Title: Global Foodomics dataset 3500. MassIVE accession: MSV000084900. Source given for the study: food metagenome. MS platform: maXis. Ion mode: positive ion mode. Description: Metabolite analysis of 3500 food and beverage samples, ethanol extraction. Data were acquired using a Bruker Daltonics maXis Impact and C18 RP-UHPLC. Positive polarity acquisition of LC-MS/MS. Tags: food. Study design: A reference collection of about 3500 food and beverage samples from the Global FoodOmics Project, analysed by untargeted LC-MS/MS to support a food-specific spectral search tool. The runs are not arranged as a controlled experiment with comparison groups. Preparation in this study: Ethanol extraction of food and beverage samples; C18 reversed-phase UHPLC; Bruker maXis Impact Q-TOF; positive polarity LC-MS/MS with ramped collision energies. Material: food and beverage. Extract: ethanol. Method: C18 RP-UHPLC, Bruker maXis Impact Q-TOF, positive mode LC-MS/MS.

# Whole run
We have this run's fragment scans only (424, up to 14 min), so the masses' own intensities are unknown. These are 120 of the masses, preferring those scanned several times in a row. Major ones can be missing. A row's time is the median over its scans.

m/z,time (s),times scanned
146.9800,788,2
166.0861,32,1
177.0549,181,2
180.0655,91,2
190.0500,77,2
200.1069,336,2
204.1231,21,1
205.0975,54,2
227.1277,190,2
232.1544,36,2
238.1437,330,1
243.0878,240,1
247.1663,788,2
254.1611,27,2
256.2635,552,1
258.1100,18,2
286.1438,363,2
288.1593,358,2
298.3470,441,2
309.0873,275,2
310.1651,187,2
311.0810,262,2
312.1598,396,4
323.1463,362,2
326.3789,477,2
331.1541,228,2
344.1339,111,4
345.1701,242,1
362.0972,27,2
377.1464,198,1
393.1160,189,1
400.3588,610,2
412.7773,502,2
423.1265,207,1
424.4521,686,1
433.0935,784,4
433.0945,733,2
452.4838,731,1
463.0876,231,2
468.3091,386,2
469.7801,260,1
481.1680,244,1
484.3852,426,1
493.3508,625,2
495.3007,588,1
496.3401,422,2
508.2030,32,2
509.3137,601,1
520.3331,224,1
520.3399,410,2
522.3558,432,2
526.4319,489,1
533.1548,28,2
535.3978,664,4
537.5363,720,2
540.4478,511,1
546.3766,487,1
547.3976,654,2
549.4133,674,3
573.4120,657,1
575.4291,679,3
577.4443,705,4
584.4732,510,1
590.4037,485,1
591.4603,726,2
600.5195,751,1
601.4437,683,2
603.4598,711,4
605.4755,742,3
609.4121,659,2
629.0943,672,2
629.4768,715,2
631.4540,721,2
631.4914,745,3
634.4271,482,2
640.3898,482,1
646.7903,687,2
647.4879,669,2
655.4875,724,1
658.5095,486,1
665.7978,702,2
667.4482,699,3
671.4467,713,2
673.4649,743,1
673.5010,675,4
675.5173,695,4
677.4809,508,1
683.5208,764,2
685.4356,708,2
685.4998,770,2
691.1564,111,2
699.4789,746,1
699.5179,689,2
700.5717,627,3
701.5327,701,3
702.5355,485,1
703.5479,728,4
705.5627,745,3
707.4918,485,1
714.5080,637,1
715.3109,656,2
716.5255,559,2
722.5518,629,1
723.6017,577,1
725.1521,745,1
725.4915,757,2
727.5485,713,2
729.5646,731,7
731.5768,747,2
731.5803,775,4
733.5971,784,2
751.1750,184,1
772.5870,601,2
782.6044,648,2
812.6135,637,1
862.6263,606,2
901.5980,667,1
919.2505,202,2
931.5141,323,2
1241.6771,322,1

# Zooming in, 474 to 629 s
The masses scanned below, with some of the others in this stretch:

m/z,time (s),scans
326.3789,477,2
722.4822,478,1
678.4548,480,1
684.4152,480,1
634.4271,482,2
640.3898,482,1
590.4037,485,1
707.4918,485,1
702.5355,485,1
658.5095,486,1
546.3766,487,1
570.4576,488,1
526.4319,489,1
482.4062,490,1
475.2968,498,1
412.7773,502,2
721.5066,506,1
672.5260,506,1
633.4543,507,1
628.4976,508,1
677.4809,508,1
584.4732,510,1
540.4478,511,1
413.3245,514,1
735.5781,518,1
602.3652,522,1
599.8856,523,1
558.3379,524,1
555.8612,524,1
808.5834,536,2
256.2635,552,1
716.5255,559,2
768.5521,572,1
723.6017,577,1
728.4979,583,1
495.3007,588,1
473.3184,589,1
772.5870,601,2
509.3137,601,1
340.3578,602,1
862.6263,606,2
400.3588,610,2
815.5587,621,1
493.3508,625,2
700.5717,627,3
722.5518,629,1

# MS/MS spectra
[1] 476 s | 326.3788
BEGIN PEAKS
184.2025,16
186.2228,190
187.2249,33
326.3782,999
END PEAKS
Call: The ion is C22H48N+. A better scan would help confirm this.

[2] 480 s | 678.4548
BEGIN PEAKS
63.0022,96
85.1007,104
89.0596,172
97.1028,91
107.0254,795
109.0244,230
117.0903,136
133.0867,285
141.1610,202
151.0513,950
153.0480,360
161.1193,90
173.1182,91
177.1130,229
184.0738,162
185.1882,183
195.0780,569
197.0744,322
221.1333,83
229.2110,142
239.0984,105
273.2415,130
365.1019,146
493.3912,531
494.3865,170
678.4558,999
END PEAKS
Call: Low-mass fragments fit 89.0596 C4H9O2+, 85.1007 C6H13+. Often a marker: 89.0596 (polyethylene glycol unit); isomers are possible.

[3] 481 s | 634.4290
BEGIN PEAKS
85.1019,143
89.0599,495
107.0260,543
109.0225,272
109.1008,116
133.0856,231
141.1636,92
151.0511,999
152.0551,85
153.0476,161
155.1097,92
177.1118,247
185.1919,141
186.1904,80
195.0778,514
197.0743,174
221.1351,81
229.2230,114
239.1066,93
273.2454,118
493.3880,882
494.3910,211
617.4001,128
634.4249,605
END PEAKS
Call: Losses from the precursor: NH3 to 617.4001. Low-mass fragments fit 141.1636 C10H21+, 133.0856 C6H13O3+, 109.1008 C8H13+, 89.0599 C4H9O2+. Often a marker: 133.0856 (polyethylene glycol unit), 89.0599 (polyethylene glycol unit); isomers are possible.

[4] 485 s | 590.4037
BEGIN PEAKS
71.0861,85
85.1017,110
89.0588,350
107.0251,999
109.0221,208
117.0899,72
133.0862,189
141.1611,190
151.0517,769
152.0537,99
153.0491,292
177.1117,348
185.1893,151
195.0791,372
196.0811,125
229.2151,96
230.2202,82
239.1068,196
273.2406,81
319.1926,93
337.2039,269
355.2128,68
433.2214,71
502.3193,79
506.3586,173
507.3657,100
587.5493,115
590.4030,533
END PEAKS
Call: Low-mass fragments fit 133.0862 C6H13O3+, 85.1017 C6H13+, 71.0861 C5H11+. Often a marker: 133.0862 (polyethylene glycol unit); isomers are possible.

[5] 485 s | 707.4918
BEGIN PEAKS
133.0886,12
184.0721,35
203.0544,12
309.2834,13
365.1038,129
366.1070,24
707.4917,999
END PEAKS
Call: Best ion formula, uncertain: C35H72NaO12+. Another ion of the same compound would help confirm this.
Annotated peaks:
- 707.4917 = C35H72NaO12+ precursor
- 203.0544 = C8H11O6+

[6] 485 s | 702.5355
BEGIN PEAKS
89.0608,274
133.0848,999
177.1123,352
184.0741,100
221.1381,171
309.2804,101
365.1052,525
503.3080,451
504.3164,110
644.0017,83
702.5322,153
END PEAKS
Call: Best ion formula, uncertain: C35H76NO12+. A better scan would help confirm this.

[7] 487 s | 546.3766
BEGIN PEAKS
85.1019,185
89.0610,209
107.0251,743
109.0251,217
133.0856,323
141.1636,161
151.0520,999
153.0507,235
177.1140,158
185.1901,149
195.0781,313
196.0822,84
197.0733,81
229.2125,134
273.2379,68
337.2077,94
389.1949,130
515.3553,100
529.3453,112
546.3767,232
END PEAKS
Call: Likely formula C26H53ClO8 ([M+NH4]+, ion C26H57ClNO8+). Likely class: Organooxygen compounds.
Possible structures for C26H53ClO8 [M+NH4]+ (probability):
- 50% CCCCCCCCCCOCCOCCOCCOCCOCCOCCOCCOCCCl
- 50% not listed
Annotated peaks:
- 546.3767 = C26H57ClNO8+ precursor
- 389.1949 = C16H34ClO8+
- 197.0733 = C11H14ClO+
- 195.0781 = C8H16ClO3+
- 185.1901 = C12H25O+
- 177.1140 = C11H15NO+•
- 151.0520 = C6H12ClO2+
- 141.1636 = C10H21+
- 133.0856 = C6H13O3+
- 107.0251 = C4H8ClO+
- 85.1019 = C6H13+

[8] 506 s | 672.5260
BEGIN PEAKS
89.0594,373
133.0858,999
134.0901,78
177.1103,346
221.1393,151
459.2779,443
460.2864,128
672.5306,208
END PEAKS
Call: Likely formula C34H70O11 ([M+NH4]+, ion C34H74NO11+).
Possible structures for C34H70O11 [M+NH4]+ (probability):
- 28% CCCCCCCCCCCCCCOCCOCCOCCOCCOCCOCCOCCOCCOCCOCCO
- 5% CCCCCCCCCCCCC(C)OCCOCCOCCOCCOCCOCCOCCOCCOCCOCCO (in silico)
- 67% not listed
Annotated peaks:
- 672.5306 = C34H74NO11+ precursor
- 459.2779 = C20H43O11+
- 133.0858 = C6H13O3+
- 89.0594 = C4H9O2+

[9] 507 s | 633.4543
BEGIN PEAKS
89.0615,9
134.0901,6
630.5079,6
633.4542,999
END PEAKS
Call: Best ion formula, uncertain: C32H66NaO10+. Another ion of the same compound would help confirm this.

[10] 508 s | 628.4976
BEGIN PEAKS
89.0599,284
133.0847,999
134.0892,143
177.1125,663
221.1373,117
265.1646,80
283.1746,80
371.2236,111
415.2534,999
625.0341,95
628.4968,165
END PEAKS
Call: Likely formula C32H66O10 ([M+NH4]+, ion C32H70NO10+).
Possible structures for C32H66O10 [M+NH4]+ (probability):
- 28% CCCCCCCCCCCCCCOCCOCCOCCOCCOCCOCCOCCOCCOCCO
- 4% CCCCCCCCCCCCC(C)OCCOCCOCCOCCOCCOCCOCCOCCOCCO (in silico)
- 68% not listed
Annotated peaks:
- 628.4968 = C32H70NO10+ precursor
- 415.2534 = C18H39O10+
- 283.1746 = C12H27O7+
- 265.1646 = C12H25O6+
- 221.1373 = C10H21O5+
- 177.1125 = C8H17O4+
- 89.0599 = C4H9O2+

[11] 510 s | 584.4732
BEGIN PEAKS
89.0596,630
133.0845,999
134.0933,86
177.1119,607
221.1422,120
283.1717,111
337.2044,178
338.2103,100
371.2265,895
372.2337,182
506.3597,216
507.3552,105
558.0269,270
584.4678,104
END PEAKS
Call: Best ion formula, uncertain: C30H66NO9+. A better scan would help confirm this.

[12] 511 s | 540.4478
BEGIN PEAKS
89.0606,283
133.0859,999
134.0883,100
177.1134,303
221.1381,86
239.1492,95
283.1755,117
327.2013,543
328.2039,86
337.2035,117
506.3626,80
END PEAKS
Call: Likely formula C28H58O8 ([M+NH4]+, ion C28H62NO8+).
Possible structures for C28H58O8 [M+NH4]+ (probability):
- 51% CCCCCCCCCCCCCCOCCOCCOCCOCCOCCOCCOCCO
- 3% CCCCCCCCCCCCC(C)OCCOCCOCCOCCOCCOCCOCCO (in silico)
- 46% not listed
Annotated peaks:
- 327.2013 = C14H31O8+
- 283.1755 = C12H27O7+
- 239.1492 = C10H23O6+

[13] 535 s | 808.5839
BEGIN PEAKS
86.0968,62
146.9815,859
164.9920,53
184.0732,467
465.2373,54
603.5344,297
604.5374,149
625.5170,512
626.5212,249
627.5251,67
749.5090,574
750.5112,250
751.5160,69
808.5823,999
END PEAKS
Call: The ion is C44H84NNaO8P+. Likely class: Glycerophospholipids.
Annotated peaks:
- 808.5823 = C44H84NNaO8P+ precursor
- 749.5090 = C41H75NaO8P+
- 465.2373 = C23H39NaO6P+
- 164.9920 = C2H7NaO5P+
- 146.9815 = C2H5NaO4P+
- 86.0968 = C5H12N+

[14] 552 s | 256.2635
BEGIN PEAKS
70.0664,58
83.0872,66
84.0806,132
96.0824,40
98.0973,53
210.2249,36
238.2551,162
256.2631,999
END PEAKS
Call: The ion is C16H34NO+. A better scan would help confirm this.

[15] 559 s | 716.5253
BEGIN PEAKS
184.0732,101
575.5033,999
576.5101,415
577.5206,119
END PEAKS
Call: The ion is C39H75NO8P+.
Annotated peaks:
- 577.5206 = C37H69O4+
- 576.5101 = C33H71NO4P+
- 575.5033 = C37H67O4+
- 184.0732 = C5H15NO4P+

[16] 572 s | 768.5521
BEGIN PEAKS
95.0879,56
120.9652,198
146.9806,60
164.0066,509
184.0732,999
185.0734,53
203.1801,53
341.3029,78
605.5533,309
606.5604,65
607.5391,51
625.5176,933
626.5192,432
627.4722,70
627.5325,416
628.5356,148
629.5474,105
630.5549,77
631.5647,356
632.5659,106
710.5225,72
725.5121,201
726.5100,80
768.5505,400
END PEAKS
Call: Best ion formula, uncertain: C43H79NO8P+.
Annotated peaks:
- 768.5505 = C43H79NO8P+ precursor
- 725.5121 = C41H74O8P+
- 631.5647 = C41H75O4+
- 629.5474 = C41H73O4+
- 627.5325 = C41H71O4+
- 627.4722 = C36H68O6P+
- 605.5533 = C42H71NO+•
- 203.1801 = C15H23+
- 184.0732 = C5H15NO4P+

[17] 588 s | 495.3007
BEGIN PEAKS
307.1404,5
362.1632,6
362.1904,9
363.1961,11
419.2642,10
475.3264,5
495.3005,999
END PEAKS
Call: Best ion formula, uncertain: C33H39N2O2+. A better scan would help confirm this.

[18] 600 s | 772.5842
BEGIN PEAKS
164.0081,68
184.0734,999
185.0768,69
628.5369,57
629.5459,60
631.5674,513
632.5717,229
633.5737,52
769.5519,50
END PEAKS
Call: The ion is C43H83NO8P+.
Annotated peaks:
- 631.5674 = C41H75O4+
- 184.0734 = C5H15NO4P+

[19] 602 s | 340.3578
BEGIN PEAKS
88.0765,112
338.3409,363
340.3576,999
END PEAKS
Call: Likely formula C22H45NO ([M+H]+, ion C22H46NO+).

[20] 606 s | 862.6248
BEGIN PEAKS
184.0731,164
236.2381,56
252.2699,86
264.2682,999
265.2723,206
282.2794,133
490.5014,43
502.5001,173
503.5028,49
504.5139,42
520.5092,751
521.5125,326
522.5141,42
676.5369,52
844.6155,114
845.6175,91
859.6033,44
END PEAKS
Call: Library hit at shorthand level: Hex2Cer 18:1;O2/16:0 | C46H87NO13 | [M+H]+.
Annotated peaks:
- 844.6155 = C46H86NO12+
- 520.5092 = C34H66NO2+
- 504.5139 = C34H66NO+
- 282.2794 = C18H36NO+
- 264.2682 = C18H34N+

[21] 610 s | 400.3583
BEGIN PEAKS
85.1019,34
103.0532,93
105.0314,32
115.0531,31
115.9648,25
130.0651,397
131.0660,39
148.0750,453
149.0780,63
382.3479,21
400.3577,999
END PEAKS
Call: Ranked ion formulas (unconfirmed): C27H46NO+ 0.90. Top candidate: [M+H]+ of C27H45NO. If C27H46NO+: fragment formulas: 382.3479 C27H44N+, 148.0750 C9H10NO+, 130.0651 C9H8N+, 115.0531 C9H7+, 103.0532 C8H7+, 85.1019 C6H13+.

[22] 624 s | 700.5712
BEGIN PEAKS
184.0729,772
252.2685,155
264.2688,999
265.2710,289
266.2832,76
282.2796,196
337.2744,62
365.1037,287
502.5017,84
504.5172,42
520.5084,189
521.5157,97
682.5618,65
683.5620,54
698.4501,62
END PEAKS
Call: hexosylceramide; HexCer 18:1;O2/16:0; C40H77NO8; [M+H]+. Double-bond positions are not determined.
Annotated peaks:
- 682.5618 = C40H76NO7+
- 520.5084 = C34H66NO2+
- 337.2744 = C21H37O3+
- 282.2796 = C18H36NO+
- 266.2832 = C18H36N+
- 264.2688 = C18H34N+
- 252.2685 = C17H34N+

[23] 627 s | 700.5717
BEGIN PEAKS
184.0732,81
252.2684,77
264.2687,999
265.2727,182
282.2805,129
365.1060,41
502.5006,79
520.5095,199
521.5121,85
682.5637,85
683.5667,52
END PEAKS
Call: Level 3: HexCer 18:1;O2/16:0 | C40H77NO8 | [M+H]+.
Annotated peaks:
- 682.5637 = C40H76NO7+
- 520.5095 = C34H66NO2+
- 264.2687 = C18H34N+
- 252.2684 = C17H34N+

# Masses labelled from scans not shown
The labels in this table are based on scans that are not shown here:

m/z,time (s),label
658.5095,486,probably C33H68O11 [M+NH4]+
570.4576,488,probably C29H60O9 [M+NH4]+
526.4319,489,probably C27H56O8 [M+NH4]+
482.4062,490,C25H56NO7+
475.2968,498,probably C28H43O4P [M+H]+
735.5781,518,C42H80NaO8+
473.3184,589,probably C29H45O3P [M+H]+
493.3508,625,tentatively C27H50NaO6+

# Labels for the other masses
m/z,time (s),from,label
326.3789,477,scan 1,probably C22H48N+
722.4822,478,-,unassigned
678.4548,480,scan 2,unassigned
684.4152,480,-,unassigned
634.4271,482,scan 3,unassigned
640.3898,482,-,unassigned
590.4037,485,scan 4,unassigned
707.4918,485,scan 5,tentatively C35H72NaO12+
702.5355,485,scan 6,tentatively C35H76NO12+
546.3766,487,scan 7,probably C26H53ClO8 [M+NH4]+
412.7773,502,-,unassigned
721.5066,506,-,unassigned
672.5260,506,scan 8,probably C34H70O11 [M+NH4]+
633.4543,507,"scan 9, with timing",probably [M+Na]+ of the molecule that gives 628.4976 (C32H66O10)
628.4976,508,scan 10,probably C32H66O10 [M+NH4]+
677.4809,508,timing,probably [M+Na]+ of the molecule that gives 672.5260 (C34H70O11)
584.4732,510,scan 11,tentatively C30H66NO9+
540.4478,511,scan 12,probably C28H58O8 [M+NH4]+
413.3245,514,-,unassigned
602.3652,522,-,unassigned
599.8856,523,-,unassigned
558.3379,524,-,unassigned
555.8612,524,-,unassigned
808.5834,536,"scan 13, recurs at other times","C44H84NNaO8P+ (perhaps background, or a peak's tail)"
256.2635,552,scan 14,probably C16H34NO+
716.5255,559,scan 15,C39H75NO8P+
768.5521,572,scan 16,tentatively C43H79NO8P+
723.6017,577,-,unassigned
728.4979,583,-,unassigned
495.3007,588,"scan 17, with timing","tentatively C33H39N2O2+, though it may just be [M+Na]+ of the molecule that gives 473.3184 (C29H45O3P)"
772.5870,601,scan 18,C43H83NO8P+
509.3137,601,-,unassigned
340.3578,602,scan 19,probably C22H45NO [M+H]+
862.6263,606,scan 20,"putatively Hex2Cer 18:1;O2/16:0, C46H87NO13 [M+H]+"
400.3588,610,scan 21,unassigned
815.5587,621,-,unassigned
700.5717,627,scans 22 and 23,"HexCer 18:1;O2/16:0, C40H77NO8 [M+H]+"
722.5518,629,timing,probably [M+Na]+ of the molecule that gives 700.5717 (HexCer 18:1;O2/16:0)

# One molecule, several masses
- At 506 s, 2 masses probably come from one molecule, C34H70O11: 672.5260 [M+NH4]+ and 677.4809 [M+Na]+.
- At 508 s, 2 masses probably come from one molecule, C32H66O10: 628.4976 [M+NH4]+ and 633.4543 [M+Na]+.
- At 627 s, 2 masses probably come from one molecule, HexCer 18:1;O2/16:0 (C40H77NO8): 700.5717 [M+H]+ and 722.5518 [M+Na]+.